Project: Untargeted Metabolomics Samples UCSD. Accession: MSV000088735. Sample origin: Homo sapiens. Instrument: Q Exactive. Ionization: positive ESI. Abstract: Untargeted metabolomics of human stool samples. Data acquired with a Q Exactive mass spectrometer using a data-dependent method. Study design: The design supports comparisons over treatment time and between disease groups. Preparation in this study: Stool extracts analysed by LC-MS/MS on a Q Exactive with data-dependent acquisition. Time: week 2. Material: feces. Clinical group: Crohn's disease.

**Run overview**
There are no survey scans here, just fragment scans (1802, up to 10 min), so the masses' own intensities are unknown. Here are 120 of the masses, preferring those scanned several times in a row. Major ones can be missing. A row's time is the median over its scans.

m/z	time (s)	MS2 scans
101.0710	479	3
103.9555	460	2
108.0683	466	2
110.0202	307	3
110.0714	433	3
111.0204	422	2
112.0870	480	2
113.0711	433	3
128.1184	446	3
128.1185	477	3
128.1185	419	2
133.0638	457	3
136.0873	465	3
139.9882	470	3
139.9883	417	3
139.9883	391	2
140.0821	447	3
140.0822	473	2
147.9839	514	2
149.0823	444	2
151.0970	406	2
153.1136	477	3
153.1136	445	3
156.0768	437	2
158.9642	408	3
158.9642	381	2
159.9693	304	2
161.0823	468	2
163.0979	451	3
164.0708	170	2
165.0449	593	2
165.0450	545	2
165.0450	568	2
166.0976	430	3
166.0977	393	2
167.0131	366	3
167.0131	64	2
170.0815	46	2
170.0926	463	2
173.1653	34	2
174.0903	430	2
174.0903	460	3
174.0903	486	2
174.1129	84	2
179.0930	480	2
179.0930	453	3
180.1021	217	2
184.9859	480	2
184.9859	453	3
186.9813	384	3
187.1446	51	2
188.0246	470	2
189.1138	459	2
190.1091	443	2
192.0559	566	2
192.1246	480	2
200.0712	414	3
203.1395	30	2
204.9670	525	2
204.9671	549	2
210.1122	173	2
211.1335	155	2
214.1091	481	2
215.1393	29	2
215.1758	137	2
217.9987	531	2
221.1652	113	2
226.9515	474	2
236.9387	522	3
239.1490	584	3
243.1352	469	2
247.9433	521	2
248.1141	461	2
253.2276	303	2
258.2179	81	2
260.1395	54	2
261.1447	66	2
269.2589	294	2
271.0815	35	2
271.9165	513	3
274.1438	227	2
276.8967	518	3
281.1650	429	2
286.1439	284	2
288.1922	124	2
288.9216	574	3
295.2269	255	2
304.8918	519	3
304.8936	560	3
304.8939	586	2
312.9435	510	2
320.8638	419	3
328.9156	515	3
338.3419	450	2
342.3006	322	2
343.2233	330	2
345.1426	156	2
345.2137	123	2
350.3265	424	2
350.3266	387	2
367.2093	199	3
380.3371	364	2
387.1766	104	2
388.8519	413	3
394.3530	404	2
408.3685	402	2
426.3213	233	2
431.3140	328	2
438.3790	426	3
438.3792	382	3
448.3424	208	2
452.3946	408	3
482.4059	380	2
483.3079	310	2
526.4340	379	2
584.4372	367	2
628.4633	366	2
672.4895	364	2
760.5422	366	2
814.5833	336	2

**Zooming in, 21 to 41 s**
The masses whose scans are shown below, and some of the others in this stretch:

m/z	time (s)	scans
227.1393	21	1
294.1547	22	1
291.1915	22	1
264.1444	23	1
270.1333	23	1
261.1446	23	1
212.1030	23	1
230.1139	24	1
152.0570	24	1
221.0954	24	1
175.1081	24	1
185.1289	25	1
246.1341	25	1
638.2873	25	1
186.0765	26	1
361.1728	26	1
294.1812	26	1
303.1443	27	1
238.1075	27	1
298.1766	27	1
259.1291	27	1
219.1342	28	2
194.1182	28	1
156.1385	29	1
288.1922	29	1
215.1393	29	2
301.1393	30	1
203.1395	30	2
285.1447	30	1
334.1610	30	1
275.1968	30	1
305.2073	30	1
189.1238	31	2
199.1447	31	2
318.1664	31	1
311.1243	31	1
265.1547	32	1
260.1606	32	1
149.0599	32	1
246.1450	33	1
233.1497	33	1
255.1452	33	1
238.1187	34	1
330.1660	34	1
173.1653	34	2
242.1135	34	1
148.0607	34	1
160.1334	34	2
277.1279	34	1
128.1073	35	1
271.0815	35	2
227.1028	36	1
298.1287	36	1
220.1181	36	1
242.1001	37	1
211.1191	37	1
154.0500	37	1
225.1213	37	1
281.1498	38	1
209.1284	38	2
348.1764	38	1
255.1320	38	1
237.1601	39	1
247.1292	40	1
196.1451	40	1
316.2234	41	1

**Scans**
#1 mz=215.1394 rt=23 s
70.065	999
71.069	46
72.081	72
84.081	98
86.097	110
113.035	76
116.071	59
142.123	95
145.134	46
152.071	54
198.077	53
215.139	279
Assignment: C10H19N2O3+; most likely C10H18N2O3 as [M+H]+. No structure assigned. Class: Carboxylic acids and derivatives.
Assigned peaks:
- 70.065 C4H8N+
- 72.081 C4H10N+
- 84.081 C5H10N+
- 86.097 C5H12N+
- 113.035 C4H5N2O2+
- 116.071 C5H10NO2+ loss of C5H9NO
- 142.123 C8H16NO+ loss of C2H3NO2
- 145.134 C7H17N2O+ loss of C3H2O2
- 152.071 C8H10NO2+
- 215.139 precursor

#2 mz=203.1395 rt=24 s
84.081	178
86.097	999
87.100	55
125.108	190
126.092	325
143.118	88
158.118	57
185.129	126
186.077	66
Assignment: Composition C9H19N2O3+; not identified further.
Assigned peaks:
- 84.081 C5H10N+
- 86.097 C5H12N+
- 125.108 C7H13N2+ loss of C2H6O3
- 126.092 C7H12NO+ loss of C2H7NO2
- 143.118 C7H15N2O+ loss of C2H4O2
- 158.118 C8H16NO2+ loss of CH3NO
- 185.129 C9H17N2O2+ loss of H2O

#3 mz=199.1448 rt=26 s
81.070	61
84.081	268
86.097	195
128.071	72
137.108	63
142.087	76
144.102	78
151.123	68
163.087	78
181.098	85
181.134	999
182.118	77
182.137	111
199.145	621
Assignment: Composition C10H19N2O2+; not identified further.
Assigned peaks:
- 81.070 C6H9+
- 84.081 C5H10N+
- 86.097 C5H12N+
- 128.071 C6H10NO2+ loss of C4H9N
- 137.108 C8H13N2+ loss of C2H6O2
- 142.087 C7H12NO2+ loss of C3H7N
- 144.102 C7H14NO2+ loss of C3H5N
- 151.123 C9H15N2+ loss of CH4O2
- 181.134 C10H17N2O+ loss of H2O
- 182.118 C10H16NO2+ loss of NH3
- 199.145 precursor

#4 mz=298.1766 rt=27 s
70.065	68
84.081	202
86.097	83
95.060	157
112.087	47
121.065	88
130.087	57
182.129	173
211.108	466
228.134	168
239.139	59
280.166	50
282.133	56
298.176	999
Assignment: C14H24N3O4+; most likely C14H23N3O4 as [M+H]+. No structure assigned.
Assigned peaks:
- 70.065 C4H8N+
- 84.081 C5H10N+
- 86.097 C5H12N+
- 95.060 C5H7N2+
- 112.087 C5H10N3+
- 121.065 C8H9O+
- 130.087 C6H12NO2+
- 182.129 C9H16N3O+
- 211.108 C10H15N2O3+ loss of C4H9NO
- 228.134 C10H18N3O3+ loss of C4H6O
- 239.139 C12H19N2O3+ loss of C2H5NO
- 280.166 C14H22N3O3+ loss of H2O
- 298.176 precursor

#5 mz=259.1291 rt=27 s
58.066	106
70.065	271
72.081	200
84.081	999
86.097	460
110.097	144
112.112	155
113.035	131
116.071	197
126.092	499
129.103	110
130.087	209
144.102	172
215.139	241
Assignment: C11H19N2O5+; most likely C11H18N2O5 as [M+H]+. No structure assigned. Class: Carboxylic acids and derivatives.
Assigned peaks:
- 58.066 C3H8N+
- 70.065 C4H8N+
- 72.081 C4H10N+
- 84.081 C5H10N+
- 86.097 C5H12N+
- 110.097 C7H12N+
- 112.112 C7H14N+
- 113.035 C4H5N2O2+
- 116.071 C5H10NO2+
- 126.092 C7H12NO+
- 129.103 C6H13N2O+
- 130.087 C6H12NO2+
- 144.102 C7H14NO2+
- 215.139 C10H19N2O3+ loss of CO2

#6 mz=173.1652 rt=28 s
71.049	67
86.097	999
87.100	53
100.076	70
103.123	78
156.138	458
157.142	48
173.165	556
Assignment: C9H21N2O+; most likely C9H20N2O as [M+H]+. No structure assigned. Class: Carboximidic acids and derivatives.
Assigned peaks:
- 71.049 C4H7O+
- 86.097 C5H12N+ loss of C4H9NO
- 100.076 C5H10NO+ loss of C4H11N
- 103.123 C5H15N2+ loss of C4H6O
- 156.138 C9H18NO+ loss of NH3
- 173.165 precursor
Structure candidates for C9H20N2O [M+H]+, most likely first:
- N-(5-aminopentyl)butanamide, CCCC(=O)NCCCCCN (in silico): 11%
- N-(5-aminopentyl)-2-methylpropanamide, CC(C)C(=O)NCCCCCN: 5%
- not listed: 84%

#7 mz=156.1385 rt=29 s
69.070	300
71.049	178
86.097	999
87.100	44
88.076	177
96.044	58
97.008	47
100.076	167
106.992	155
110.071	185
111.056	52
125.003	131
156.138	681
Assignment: Composition C9H18NO+; not identified further.
Assigned peaks:
- 69.070 C5H9+ loss of C4H9NO
- 71.049 C4H7O+ loss of C5H11N
- 86.097 C5H12N+ loss of C4H6O
- 88.076 C4H10NO+ loss of C5H8
- 100.076 C5H10NO+ loss of C4H8
- 156.138 precursor
Structure candidates, most likely first:
- N-pent-4-enylbutanamide, C=CCCCNC(=O)CCC as [M+H]+: 31%
- N-(4-hydroxypentyl)butanamide, CCCC(=O)NCCCC(C)O as [M+H-H2O]+: 8%
- not listed: 61%

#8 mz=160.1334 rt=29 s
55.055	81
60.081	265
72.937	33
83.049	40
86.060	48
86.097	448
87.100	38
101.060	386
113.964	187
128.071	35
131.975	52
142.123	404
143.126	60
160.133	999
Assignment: Composition C8H18NO2+; not identified further.
Assigned peaks:
- 55.055 C4H7+
- 60.081 C3H10N+
- 83.049 C5H7O+
- 86.060 C4H8NO+ loss of C4H10O
- 86.097 C5H12N+ loss of C3H6O2
- 101.060 C5H9O2+ loss of C3H9N
- 142.123 C8H16NO+ loss of H2O
- 160.133 precursor

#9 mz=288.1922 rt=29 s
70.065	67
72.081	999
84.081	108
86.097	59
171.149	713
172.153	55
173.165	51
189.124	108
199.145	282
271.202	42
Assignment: C13H26N3O4+; most likely C13H25N3O4 as [M+H]+. No structure assigned.
Assigned peaks:
- 70.065 C4H8N+
- 72.081 C4H10N+
- 84.081 C5H10N+
- 86.097 C5H12N+
- 171.149 C9H19N2O+
- 173.165 C9H21N2O+
- 189.124 C8H17N2O3+ loss of C5H9NO
- 199.145 C10H19N2O2+ loss of C3H7NO2
Structure candidates for C13H25N3O4 [M+H]+, most likely first:
- Val-Val-Ala, CC(NC(=O)C(NC(=O)C(N)C(C)C)C(C)C)C(=O)O: 27%
- Val-Ala-Val, CC(NC(=O)C(N)C(C)C)C(=O)NC(C(=O)O)C(C)C: 7%
- not listed: 66%

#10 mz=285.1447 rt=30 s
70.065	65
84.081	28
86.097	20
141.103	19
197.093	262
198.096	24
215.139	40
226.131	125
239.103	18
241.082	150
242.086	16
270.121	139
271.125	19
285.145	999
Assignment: [M+H]+ of C13H20N2O5, probably Palythene, CC=CN=C1CC(O)(CO)CC(NCC(=O)O)=C1OC. Class: Carboxylic acids and derivatives.
Assigned peaks:
- 70.065 C4H8N+
- 84.081 C5H10N+
- 86.097 C5H12N+
- 141.103 C7H13N2O+
- 197.093 C9H13N2O3+ loss of C4H8O2
- 215.139 C10H19N2O3+ loss of C3H2O2
- 226.131 C11H18N2O3+•
- 239.103 C11H15N2O4+ loss of C2H6O
- 241.082 C10H13N2O5+ loss of C3H8
- 270.121 C12H18N2O5+•
- 285.145 precursor
Structure candidates for C13H20N2O5 [M+H]+, most likely first:
- Palythene, CC=CN=C1CC(O)(CO)CC(NCC(=O)O)=C1OC: 72%
- COC1=C(NCC(=O)O)CCCCCC1=NCC(=O)O: 4%
- not listed: 24%

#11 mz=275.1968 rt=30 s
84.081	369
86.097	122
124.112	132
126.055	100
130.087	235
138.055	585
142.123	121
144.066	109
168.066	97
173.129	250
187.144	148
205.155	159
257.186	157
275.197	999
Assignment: C13H27N2O4+; most likely C13H26N2O4 as [M+H]+. No structure assigned. Class: Carboxylic acids and derivatives.
Assigned peaks:
- 84.081 C5H10N+
- 86.097 C5H12N+
- 124.112 C8H14N+
- 126.055 C6H8NO2+
- 130.087 C6H12NO2+
- 138.055 C7H8NO2+
- 142.123 C8H16NO+
- 144.066 C6H10NO3+
- 173.129 C8H17N2O2+
- 187.144 C9H19N2O2+ loss of C4H8O2
- 205.155 C9H21N2O3+ loss of C4H6O
- 257.186 C13H25N2O3+ loss of H2O
- 275.197 precursor

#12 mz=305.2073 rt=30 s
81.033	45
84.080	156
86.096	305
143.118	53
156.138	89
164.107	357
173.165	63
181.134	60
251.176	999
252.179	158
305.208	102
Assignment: Neutral losses: 3 H2O to 251.176. Ranked ion formulas (unconfirmed): C14H29N2O5+, score 0.63. The first would be C14H28N2O5 as [M+H]+. Under C14H29N2O5+: peaks explained: 251.176 C14H23N2O2+, 173.165 C9H21N2O+, 164.107 C10H14NO+, 156.138 C9H18NO+, 143.118 C7H15N2O+, 86.096 C5H12N+, 84.080 C5H10N+, 81.033 C5H5O+.

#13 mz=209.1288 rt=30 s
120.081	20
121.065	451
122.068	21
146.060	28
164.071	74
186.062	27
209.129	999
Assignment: Composition C11H17N2O2+; not identified further.
Assigned peaks:
- 120.081 C8H10N+ loss of C3H7NO2
- 121.065 C8H9O+ loss of C3H8N2O
- 146.060 C9H8NO+
- 164.071 C9H10NO2+ loss of C2H7N
- 209.129 precursor

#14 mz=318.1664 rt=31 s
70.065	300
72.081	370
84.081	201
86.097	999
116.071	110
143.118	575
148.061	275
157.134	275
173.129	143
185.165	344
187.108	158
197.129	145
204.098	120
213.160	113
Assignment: C13H24N3O6+; most likely C13H23N3O6 as [M+H]+. No structure assigned. Class: Polypeptides.
Assigned peaks:
- 70.065 C4H8N+
- 72.081 C4H10N+
- 84.081 C5H10N+
- 86.097 C5H12N+
- 116.071 C5H10NO2+
- 143.118 C7H15N2O+
- 148.061 C5H10NO4+
- 157.134 C8H17N2O+
- 173.129 C8H17N2O2+
- 185.165 C10H21N2O+
- 187.108 C8H15N2O3+
- 197.129 C10H17N2O2+
- 204.098 C7H14N3O4+
- 213.160 C11H21N2O2+

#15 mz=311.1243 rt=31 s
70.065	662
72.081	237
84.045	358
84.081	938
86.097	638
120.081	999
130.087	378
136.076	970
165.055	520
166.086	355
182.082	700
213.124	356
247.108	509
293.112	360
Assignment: Likely alpha-Glutamyl-Tyrosine, NC(CCC(=O)O)C(=O)NC(Cc1ccc(O)cc1)C(=O)O or a close isomer (C14H18N2O6, [M+H]+). Class: Carboxylic acids and derivatives.
Assigned peaks:
- 70.065 C4H8N+
- 72.081 C4H10N+
- 84.045 C4H6NO+
- 84.081 C5H10N+
- 86.097 C5H12N+
- 120.081 C8H10N+
- 130.087 C6H12NO2+
- 136.076 C8H10NO+
- 165.055 C9H9O3+
- 166.086 C9H12NO2+
- 182.082 C9H12NO3+
- 213.124 C10H17N2O3+ loss of C4H2O3
- 247.108 C13H15N2O3+ loss of CH2O2 + H2O

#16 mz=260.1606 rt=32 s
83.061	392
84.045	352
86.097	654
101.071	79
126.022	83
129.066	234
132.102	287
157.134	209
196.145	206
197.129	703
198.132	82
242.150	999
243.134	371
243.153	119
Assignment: C11H22N3O4+; most likely C11H21N3O4 as [M+H]+. No structure assigned. Class: Carboxylic acids and derivatives.
Assigned peaks:
- 83.061 C4H7N2+
- 84.045 C4H6NO+
- 86.097 C5H12N+
- 101.071 C4H9N2O+
- 129.066 C5H9N2O2+
- 132.102 C6H14NO2+
- 157.134 C8H17N2O+
- 196.145 C10H18N3O+ loss of CH2O2 + H2O
- 197.129 C10H17N2O2+ loss of CH5NO2
- 242.150 C11H20N3O3+ loss of H2O
- 243.134 C11H19N2O4+ loss of NH3
Structure candidates for C11H21N3O4 [M+H]+, most likely first:
- Gln-Ile, CCC(C)C(NC(=O)C(N)CCC(N)=O)C(=O)O: 10%
- Gln-Leu, CC(C)CC(NC(=O)C(N)CCC(N)=O)C(=O)O: 6%
- not listed: 84%

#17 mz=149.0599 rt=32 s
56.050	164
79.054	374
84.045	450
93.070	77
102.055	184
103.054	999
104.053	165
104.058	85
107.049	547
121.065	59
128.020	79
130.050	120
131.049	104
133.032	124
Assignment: C9H9O2+; most likely C9H8O2 as [M+H]+. No structure assigned.
Assigned peaks:
- 79.054 C6H7+ loss of C3H2O2
- 93.070 C7H9+ loss of C2O2
- 103.054 C8H7+ loss of CH2O2
- 107.049 C7H7O+ loss of C2H2O
- 121.065 C8H9O+ loss of CO
- 131.049 C9H7O+ loss of H2O

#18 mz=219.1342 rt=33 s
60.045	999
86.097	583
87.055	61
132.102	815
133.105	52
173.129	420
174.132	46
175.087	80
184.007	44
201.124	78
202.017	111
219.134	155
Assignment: Level 2: Serylleucine | C9H18N2O4 | [M+H]+ | CC(C)CC(NC(=O)C(N)CO)C(=O)O Isomers are not excluded. Class: Organic acids and derivatives > Carboxylic acids and derivatives.
Assigned peaks:
- 60.045 C2H6NO+
- 86.097 C5H12N+
- 87.055 C3H7N2O+
- 132.102 C6H14NO2+ loss of C3H5NO2
- 173.129 C8H17N2O2+ loss of CH2O2
- 201.124 C9H17N2O3+ loss of H2O
- 219.134 precursor

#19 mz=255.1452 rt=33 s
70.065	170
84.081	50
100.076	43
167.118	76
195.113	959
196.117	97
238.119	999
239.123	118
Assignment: Composition C11H19N4O3+; not identified further.
Assigned peaks:
- 70.065 C4H8N+
- 84.081 C5H10N+
- 100.076 C5H10NO+
- 167.118 C9H15N2O+ loss of C2H4N2O2
- 195.113 C10H15N2O2+ loss of CH4N2O
- 238.119 C11H16N3O3+ loss of NH3

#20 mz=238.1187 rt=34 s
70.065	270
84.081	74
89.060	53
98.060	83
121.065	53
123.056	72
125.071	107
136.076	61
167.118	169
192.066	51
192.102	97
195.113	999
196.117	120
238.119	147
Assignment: Composition C11H16N3O3+; not identified further.
Assigned peaks:
- 70.065 C4H8N+
- 84.081 C5H10N+
- 98.060 C5H8NO+
- 121.065 C8H9O+
- 123.056 C6H7N2O+
- 125.071 C6H9N2O+
- 136.076 C8H10NO+
- 167.118 C9H15N2O+ loss of C2HNO2
- 192.066 C10H10NO3+ loss of CH6N2
- 195.113 C10H15N2O2+ loss of HNCO
- 238.119 precursor

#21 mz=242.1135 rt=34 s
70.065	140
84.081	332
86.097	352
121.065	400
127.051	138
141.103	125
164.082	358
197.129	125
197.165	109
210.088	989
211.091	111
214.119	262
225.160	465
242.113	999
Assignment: C10H16N3O4+; most likely C10H15N3O4 as [M+H]+. No structure assigned.
Assigned peaks:
- 70.065 C4H8N+
- 84.081 C5H10N+
- 86.097 C5H12N+
- 121.065 C8H9O+
- 127.051 C5H7N2O2+
- 141.103 C7H13N2O+
- 164.082 C8H10N3O+ loss of C2H6O3
- 210.088 C9H12N3O3+ loss of CH4O
- 214.119 C9H16N3O3+ loss of CO
- 242.113 precursor

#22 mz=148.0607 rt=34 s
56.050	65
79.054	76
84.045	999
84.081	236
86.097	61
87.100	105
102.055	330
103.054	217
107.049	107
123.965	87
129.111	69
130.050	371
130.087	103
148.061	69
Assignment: C5H9NO4, seen as [M+H]+; assigned to glutamic acid, NC(CCC(=O)O)C(=O)O. Class: Carboxylic acids and derivatives.
Assigned peaks:
- 56.050 C3H6N+ loss of C2H4O4
- 84.045 C4H6NO+ loss of CH2O2 + H2O
- 102.055 C4H8NO2+ loss of CH2O2
- 130.050 C5H8NO3+ loss of H2O
- 148.061 precursor
Structure candidates for C5H9NO4 [M+H]+, most likely first:
- glutamic acid, NC(CCC(=O)O)C(=O)O: 94%
- not listed: 6%

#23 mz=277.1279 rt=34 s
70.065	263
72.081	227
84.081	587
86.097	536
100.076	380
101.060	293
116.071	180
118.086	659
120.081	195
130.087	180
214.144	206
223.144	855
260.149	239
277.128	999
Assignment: Composition C11H18N4NaO3+; not identified further. This ion alone may not settle the call.
Assigned peaks:
- 70.065 C4H8N+
- 72.081 C4H10N+
- 84.081 C5H10N+
- 86.097 C5H12N+
- 100.076 C5H10NO+
- 101.060 C5H9O2+
- 116.071 C5H10NO2+
- 118.086 C5H12NO2+
- 120.081 C8H10N+
- 130.087 C6H12NO2+
- 277.128 precursor

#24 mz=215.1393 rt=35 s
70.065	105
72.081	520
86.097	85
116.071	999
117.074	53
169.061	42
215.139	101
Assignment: Neutral formula C10H18N2O3 ([M+H]+); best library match Valylproline, SMILES CC(C)C(N)C(=O)N1CCCC1C(=O)O. Compound class: Carboxylic acids and derivatives.
Assigned peaks:
- 70.065 C4H8N+ pyrrolinium (proline/pyrrolidine immonium)
- 72.081 C4H10N+ valine immonium
- 86.097 C5H12N+
- 116.071 C5H10NO2+ loss of C5H9NO
- 215.139 precursor

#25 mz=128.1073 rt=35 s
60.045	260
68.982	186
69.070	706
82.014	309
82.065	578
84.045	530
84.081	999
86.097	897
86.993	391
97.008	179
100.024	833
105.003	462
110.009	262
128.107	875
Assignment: Composition C7H14NO+; not identified further.
Assigned peaks:
- 60.045 C2H6NO+ loss of C5H8
- 69.070 C5H9+ loss of C2H5NO
- 82.065 C5H8N+ loss of C2H6O
- 84.045 C4H6NO+ loss of C3H8
- 84.081 C5H10N+ loss of C2H4O
- 86.097 C5H12N+ loss of C2H2O
- 128.107 precursor

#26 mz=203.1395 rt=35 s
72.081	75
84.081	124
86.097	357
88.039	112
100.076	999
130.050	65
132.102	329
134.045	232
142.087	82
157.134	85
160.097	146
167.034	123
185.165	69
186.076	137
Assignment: C9H19N2O3+; most likely C9H18N2O3 as [M+H]+. No structure assigned. Class: Carboxylic acids and derivatives.
Assigned peaks:
- 72.081 C4H10N+
- 84.081 C5H10N+
- 86.097 C5H12N+
- 88.039 C3H6NO2+
- 100.076 C5H10NO+
- 130.050 C5H8NO3+ loss of C4H11N
- 132.102 C6H14NO2+ loss of C3H5NO
- 142.087 C7H12NO2+ loss of C2H7NO
- 157.134 C8H17N2O+ loss of CH2O2
- 160.097 C7H14NO3+ loss of C2H5N
Structure candidates for C9H18N2O3 [M+H]+, most likely first:
- Ala-Leu, CC(C)CC(NC(=O)C(C)N)C(=O)O: 11%
- Ala-Ile, CCC(C)C(NC(=O)C(C)N)C(=O)O: 8%
- not listed: 81%

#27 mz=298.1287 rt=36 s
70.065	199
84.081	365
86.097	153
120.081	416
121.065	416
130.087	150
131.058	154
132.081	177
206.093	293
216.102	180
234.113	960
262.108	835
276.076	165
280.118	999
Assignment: C14H20NO6+; most likely C14H19NO6 as [M+H]+. No structure assigned. Class: Carboxylic acids and derivatives.
Assigned peaks:
- 70.065 C4H8N+
- 84.081 C5H10N+
- 86.097 C5H12N+
- 120.081 C8H10N+
- 121.065 C8H9O+
- 130.087 C6H12NO2+
- 132.081 C9H10N+
- 216.102 C13H14NO2+
- 234.113 C13H16NO3+ loss of CH2O2 + H2O
- 262.108 C14H16NO4+ loss of 2 H2O
- 280.118 C14H18NO5+ loss of H2O
Structure candidates for C14H19NO6 [M+H]+, most likely first:
- O=C(O)C(Cc1ccccc1)NCC1(O)OCC(O)C1O: 24%
- O=C(O)C(Cc1ccccc1)NCC(=O)C(O)C(O)CO: 19%
- not listed: 57%

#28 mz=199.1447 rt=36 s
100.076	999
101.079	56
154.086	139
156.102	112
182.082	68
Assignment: Composition C10H19N2O2+; not identified further.
Assigned peaks:
- 100.076 C5H10NO+ loss of C5H9NO
- 154.086 C8H12NO2+ loss of C2H7N
- 156.102 C8H14NO2+ loss of C2H5N

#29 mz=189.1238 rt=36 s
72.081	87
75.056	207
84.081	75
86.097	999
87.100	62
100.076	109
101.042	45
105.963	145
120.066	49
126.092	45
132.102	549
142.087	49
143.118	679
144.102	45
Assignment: C8H17N2O3+; most likely C8H16N2O3 as [M+H]+. No structure assigned. Class: Carboxylic acids and derivatives.
Assigned peaks:
- 72.081 C4H10N+
- 75.056 C2H7N2O+
- 84.081 C5H10N+
- 86.097 C5H12N+
- 100.076 C5H10NO+ loss of C3H7NO2
- 120.066 C4H10NO3+ loss of C4H7N
- 126.092 C7H12NO+ loss of CH5NO2
- 132.102 C6H14NO2+ loss of C2H3NO
- 142.087 C7H12NO2+ loss of CH5NO
- 143.118 C7H15N2O+ loss of CH2O2
- 144.102 C7H14NO2+ loss of CH3NO
Structure candidates for C8H16N2O3 [M+H]+, most likely first:
- Gly-Ile, CCC(C)C(NC(=O)CN)C(=O)O: 15%
- Gly-Leu, CC(C)CC(NC(=O)CN)C(=O)O: 12%
- not listed: 73%

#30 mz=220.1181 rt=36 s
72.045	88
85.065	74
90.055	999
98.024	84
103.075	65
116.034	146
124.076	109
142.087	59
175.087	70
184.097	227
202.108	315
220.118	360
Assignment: Putatively pantothenic acid (C9H17NO5, [M+H]+): CC(C)(CO)C(O)C(=O)NCCC(=O)O. (Organooxygen compounds).
Assigned peaks:
- 72.045 C3H6NO+
- 85.065 C5H9O+
- 90.055 C3H8NO2+
- 98.024 C4H4NO2+
- 103.075 C5H11O2+
- 116.034 C4H6NO3+
- 124.076 C7H10NO+
- 142.087 C7H12NO2+ loss of C2H6O3
- 184.097 C9H14NO3+ loss of 2 H2O
- 202.108 C9H16NO4+ loss of H2O
- 220.118 precursor

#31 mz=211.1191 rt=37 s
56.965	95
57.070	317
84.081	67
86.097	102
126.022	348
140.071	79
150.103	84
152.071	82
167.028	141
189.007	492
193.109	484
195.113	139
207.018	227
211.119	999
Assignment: Neutral losses: H2O to 193.109. Small ions: 152.071 C8H10NO2+, 150.103 C8H12N3+, 140.071 C7H10NO2+, 86.097 C5H12N+, 84.081 C5H10N+, 57.070 C4H9+. Possible markers: 86.097 (leucine or isoleucine immonium).

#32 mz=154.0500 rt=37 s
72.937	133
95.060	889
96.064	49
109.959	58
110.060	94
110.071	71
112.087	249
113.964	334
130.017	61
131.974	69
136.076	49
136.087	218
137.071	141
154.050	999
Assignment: Ion formula probably C7H8NO3+. This scan alone may not settle the call. Some main peaks are unassigned, so the spectrum may be mixed.

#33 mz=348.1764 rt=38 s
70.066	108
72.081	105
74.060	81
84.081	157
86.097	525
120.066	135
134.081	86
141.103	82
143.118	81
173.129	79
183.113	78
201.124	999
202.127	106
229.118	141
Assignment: C14H26N3O7+; most likely C14H25N3O7 as [M+H]+. No structure assigned. Class: Polypeptides.
Assigned peaks:
- 70.066 C4H8N+
- 72.081 C4H10N+
- 74.060 C3H8NO+
- 84.081 C5H10N+
- 86.097 C5H12N+
- 120.066 C4H10NO3+
- 134.081 C5H12NO3+
- 141.103 C7H13N2O+
- 143.118 C7H15N2O+
- 173.129 C8H17N2O2+
- 183.113 C9H15N2O2+
- 201.124 C9H17N2O3+
- 229.118 C10H17N2O4+
Structure candidates for C14H25N3O7 [M+H]+, most likely first:
- Asp-Leu-Thr, CC(C)CC(NC(=O)C(N)CC(=O)O)C(=O)NC(C(=O)O)C(C)O: 13%
- Asp-Ile-Thr, CCC(C)C(NC(=O)C(N)CC(=O)O)C(=O)NC(C(=O)O)C(C)O: 7%
- not listed: 80%

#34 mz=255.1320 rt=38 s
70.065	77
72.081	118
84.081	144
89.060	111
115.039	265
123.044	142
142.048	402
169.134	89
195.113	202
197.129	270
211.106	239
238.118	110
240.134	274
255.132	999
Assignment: C10H20N2NaO4+; most likely C10H20N2O4 as [M+Na]+. No structure assigned. Class: Carboxylic acids and derivatives. This scan alone may not settle the call.
Assigned peaks:
- 70.065 C4H8N+
- 72.081 C4H10N+
- 84.081 C5H10N+
- 89.060 C4H9O2+
- 115.039 C5H7O3+
- 123.044 C7H7O2+
- 142.048 C4H9NNaO3+
- 169.134 C9H17N2O+ loss of CH3NaO3
- 195.113 C10H15N2O2+
- 197.129 C10H17N2O2+
- 211.106 C8H16N2NaO3+ loss of C2H4O
- 255.132 precursor

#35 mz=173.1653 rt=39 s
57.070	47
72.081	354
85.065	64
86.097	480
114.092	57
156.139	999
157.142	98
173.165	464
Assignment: C9H21N2O+; most likely C9H20N2O as [M+H]+. No structure assigned. Class: Carboximidic acids and derivatives.
Assigned peaks:
- 57.070 C4H9+
- 72.081 C4H10N+
- 85.065 C5H9O+ loss of C4H12N2
- 86.097 C5H12N+ loss of C4H9NO
- 114.092 C6H12NO+ loss of C3H9N
- 156.139 C9H18NO+ loss of NH3
- 173.165 precursor

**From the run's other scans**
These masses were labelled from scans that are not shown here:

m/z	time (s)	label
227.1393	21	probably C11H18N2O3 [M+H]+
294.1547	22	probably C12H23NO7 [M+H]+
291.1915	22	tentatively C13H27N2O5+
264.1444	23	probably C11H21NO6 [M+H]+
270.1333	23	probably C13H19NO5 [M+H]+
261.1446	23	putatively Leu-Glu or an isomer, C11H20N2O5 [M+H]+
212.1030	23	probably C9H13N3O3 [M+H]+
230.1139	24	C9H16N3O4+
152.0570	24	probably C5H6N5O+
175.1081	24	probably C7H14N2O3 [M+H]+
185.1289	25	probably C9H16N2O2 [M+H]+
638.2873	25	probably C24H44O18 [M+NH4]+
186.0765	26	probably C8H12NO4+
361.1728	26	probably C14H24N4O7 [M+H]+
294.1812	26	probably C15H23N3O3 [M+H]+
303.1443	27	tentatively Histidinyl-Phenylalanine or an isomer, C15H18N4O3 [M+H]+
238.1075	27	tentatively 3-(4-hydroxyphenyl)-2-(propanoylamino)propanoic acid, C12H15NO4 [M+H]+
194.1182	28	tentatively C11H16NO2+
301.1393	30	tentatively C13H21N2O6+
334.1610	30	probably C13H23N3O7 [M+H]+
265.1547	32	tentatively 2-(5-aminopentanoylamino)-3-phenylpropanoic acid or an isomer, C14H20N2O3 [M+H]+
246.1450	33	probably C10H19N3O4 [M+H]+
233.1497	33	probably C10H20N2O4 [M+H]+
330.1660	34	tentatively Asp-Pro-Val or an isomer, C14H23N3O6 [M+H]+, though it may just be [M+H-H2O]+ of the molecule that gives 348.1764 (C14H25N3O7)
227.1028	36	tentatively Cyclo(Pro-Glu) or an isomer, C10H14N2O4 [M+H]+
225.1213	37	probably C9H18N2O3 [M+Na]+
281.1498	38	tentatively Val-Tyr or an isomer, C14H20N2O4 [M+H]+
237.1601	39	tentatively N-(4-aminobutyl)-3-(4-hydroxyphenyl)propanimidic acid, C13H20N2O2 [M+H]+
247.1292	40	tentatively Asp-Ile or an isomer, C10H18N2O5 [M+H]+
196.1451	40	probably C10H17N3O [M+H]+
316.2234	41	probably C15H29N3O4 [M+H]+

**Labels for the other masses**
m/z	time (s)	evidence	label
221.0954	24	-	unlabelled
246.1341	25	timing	probably [M+H-H2O]+ of the molecule that gives 264.1444 (C11H21NO6)
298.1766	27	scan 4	probably C14H23N3O4 [M+H]+
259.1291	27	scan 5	probably C11H18N2O5 [M+H]+
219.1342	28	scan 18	putatively Serylleucine or an isomer, C9H18N2O4 [M+H]+
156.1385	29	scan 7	C9H18NO+
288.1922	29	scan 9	probably C13H25N3O4 [M+H]+
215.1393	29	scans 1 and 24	putatively Valylproline, C10H18N2O3 [M+H]+
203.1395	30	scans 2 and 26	probably C9H18N2O3 [M+H]+
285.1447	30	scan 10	likely Palythene, C13H20N2O5 [M+H]+
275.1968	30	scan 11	probably C13H26N2O4 [M+H]+
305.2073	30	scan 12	unlabelled
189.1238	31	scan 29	probably C8H16N2O3 [M+H]+
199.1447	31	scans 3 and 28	C10H19N2O2+
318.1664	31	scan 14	probably C13H23N3O6 [M+H]+
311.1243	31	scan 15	likely alpha-Glutamyl-Tyrosine or an isomer, C14H18N2O6 [M+H]+
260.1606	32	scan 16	probably C11H21N3O4 [M+H]+
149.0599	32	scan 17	probably C9H8O2 [M+H]+
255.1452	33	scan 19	C11H19N4O3+
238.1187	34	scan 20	C11H16N3O3+
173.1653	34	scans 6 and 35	probably C9H20N2O [M+H]+
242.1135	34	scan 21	probably C10H15N3O4 [M+H]+
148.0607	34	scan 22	glutamic acid, C5H9NO4 [M+H]+
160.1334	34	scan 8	C8H18NO2+
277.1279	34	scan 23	probably C11H18N4NaO3+
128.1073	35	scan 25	C7H14NO+
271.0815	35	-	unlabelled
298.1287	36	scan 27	probably C14H19NO6 [M+H]+
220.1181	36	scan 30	putatively pantothenic acid, C9H17NO5 [M+H]+
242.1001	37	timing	probably [M+Na]+ of the molecule that gives 220.1181 (putatively pantothenic acid)
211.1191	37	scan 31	unlabelled
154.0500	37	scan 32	tentatively C7H8NO3+ (the spectrum may be mixed)
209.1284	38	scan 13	C11H17N2O2+
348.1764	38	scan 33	probably C14H25N3O7 [M+H]+
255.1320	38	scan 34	probably C10H20N2O4 [M+Na]+

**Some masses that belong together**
- At 23 s, 2 masses probably come from one molecule, C11H21NO6: 264.1444 [M+H]+ and 246.1341 [M+H-H2O]+.
- At 36 s, 2 masses probably come from one molecule, putatively pantothenic acid (C9H17NO5): 220.1181 [M+H]+ and 242.1001 [M+Na]+.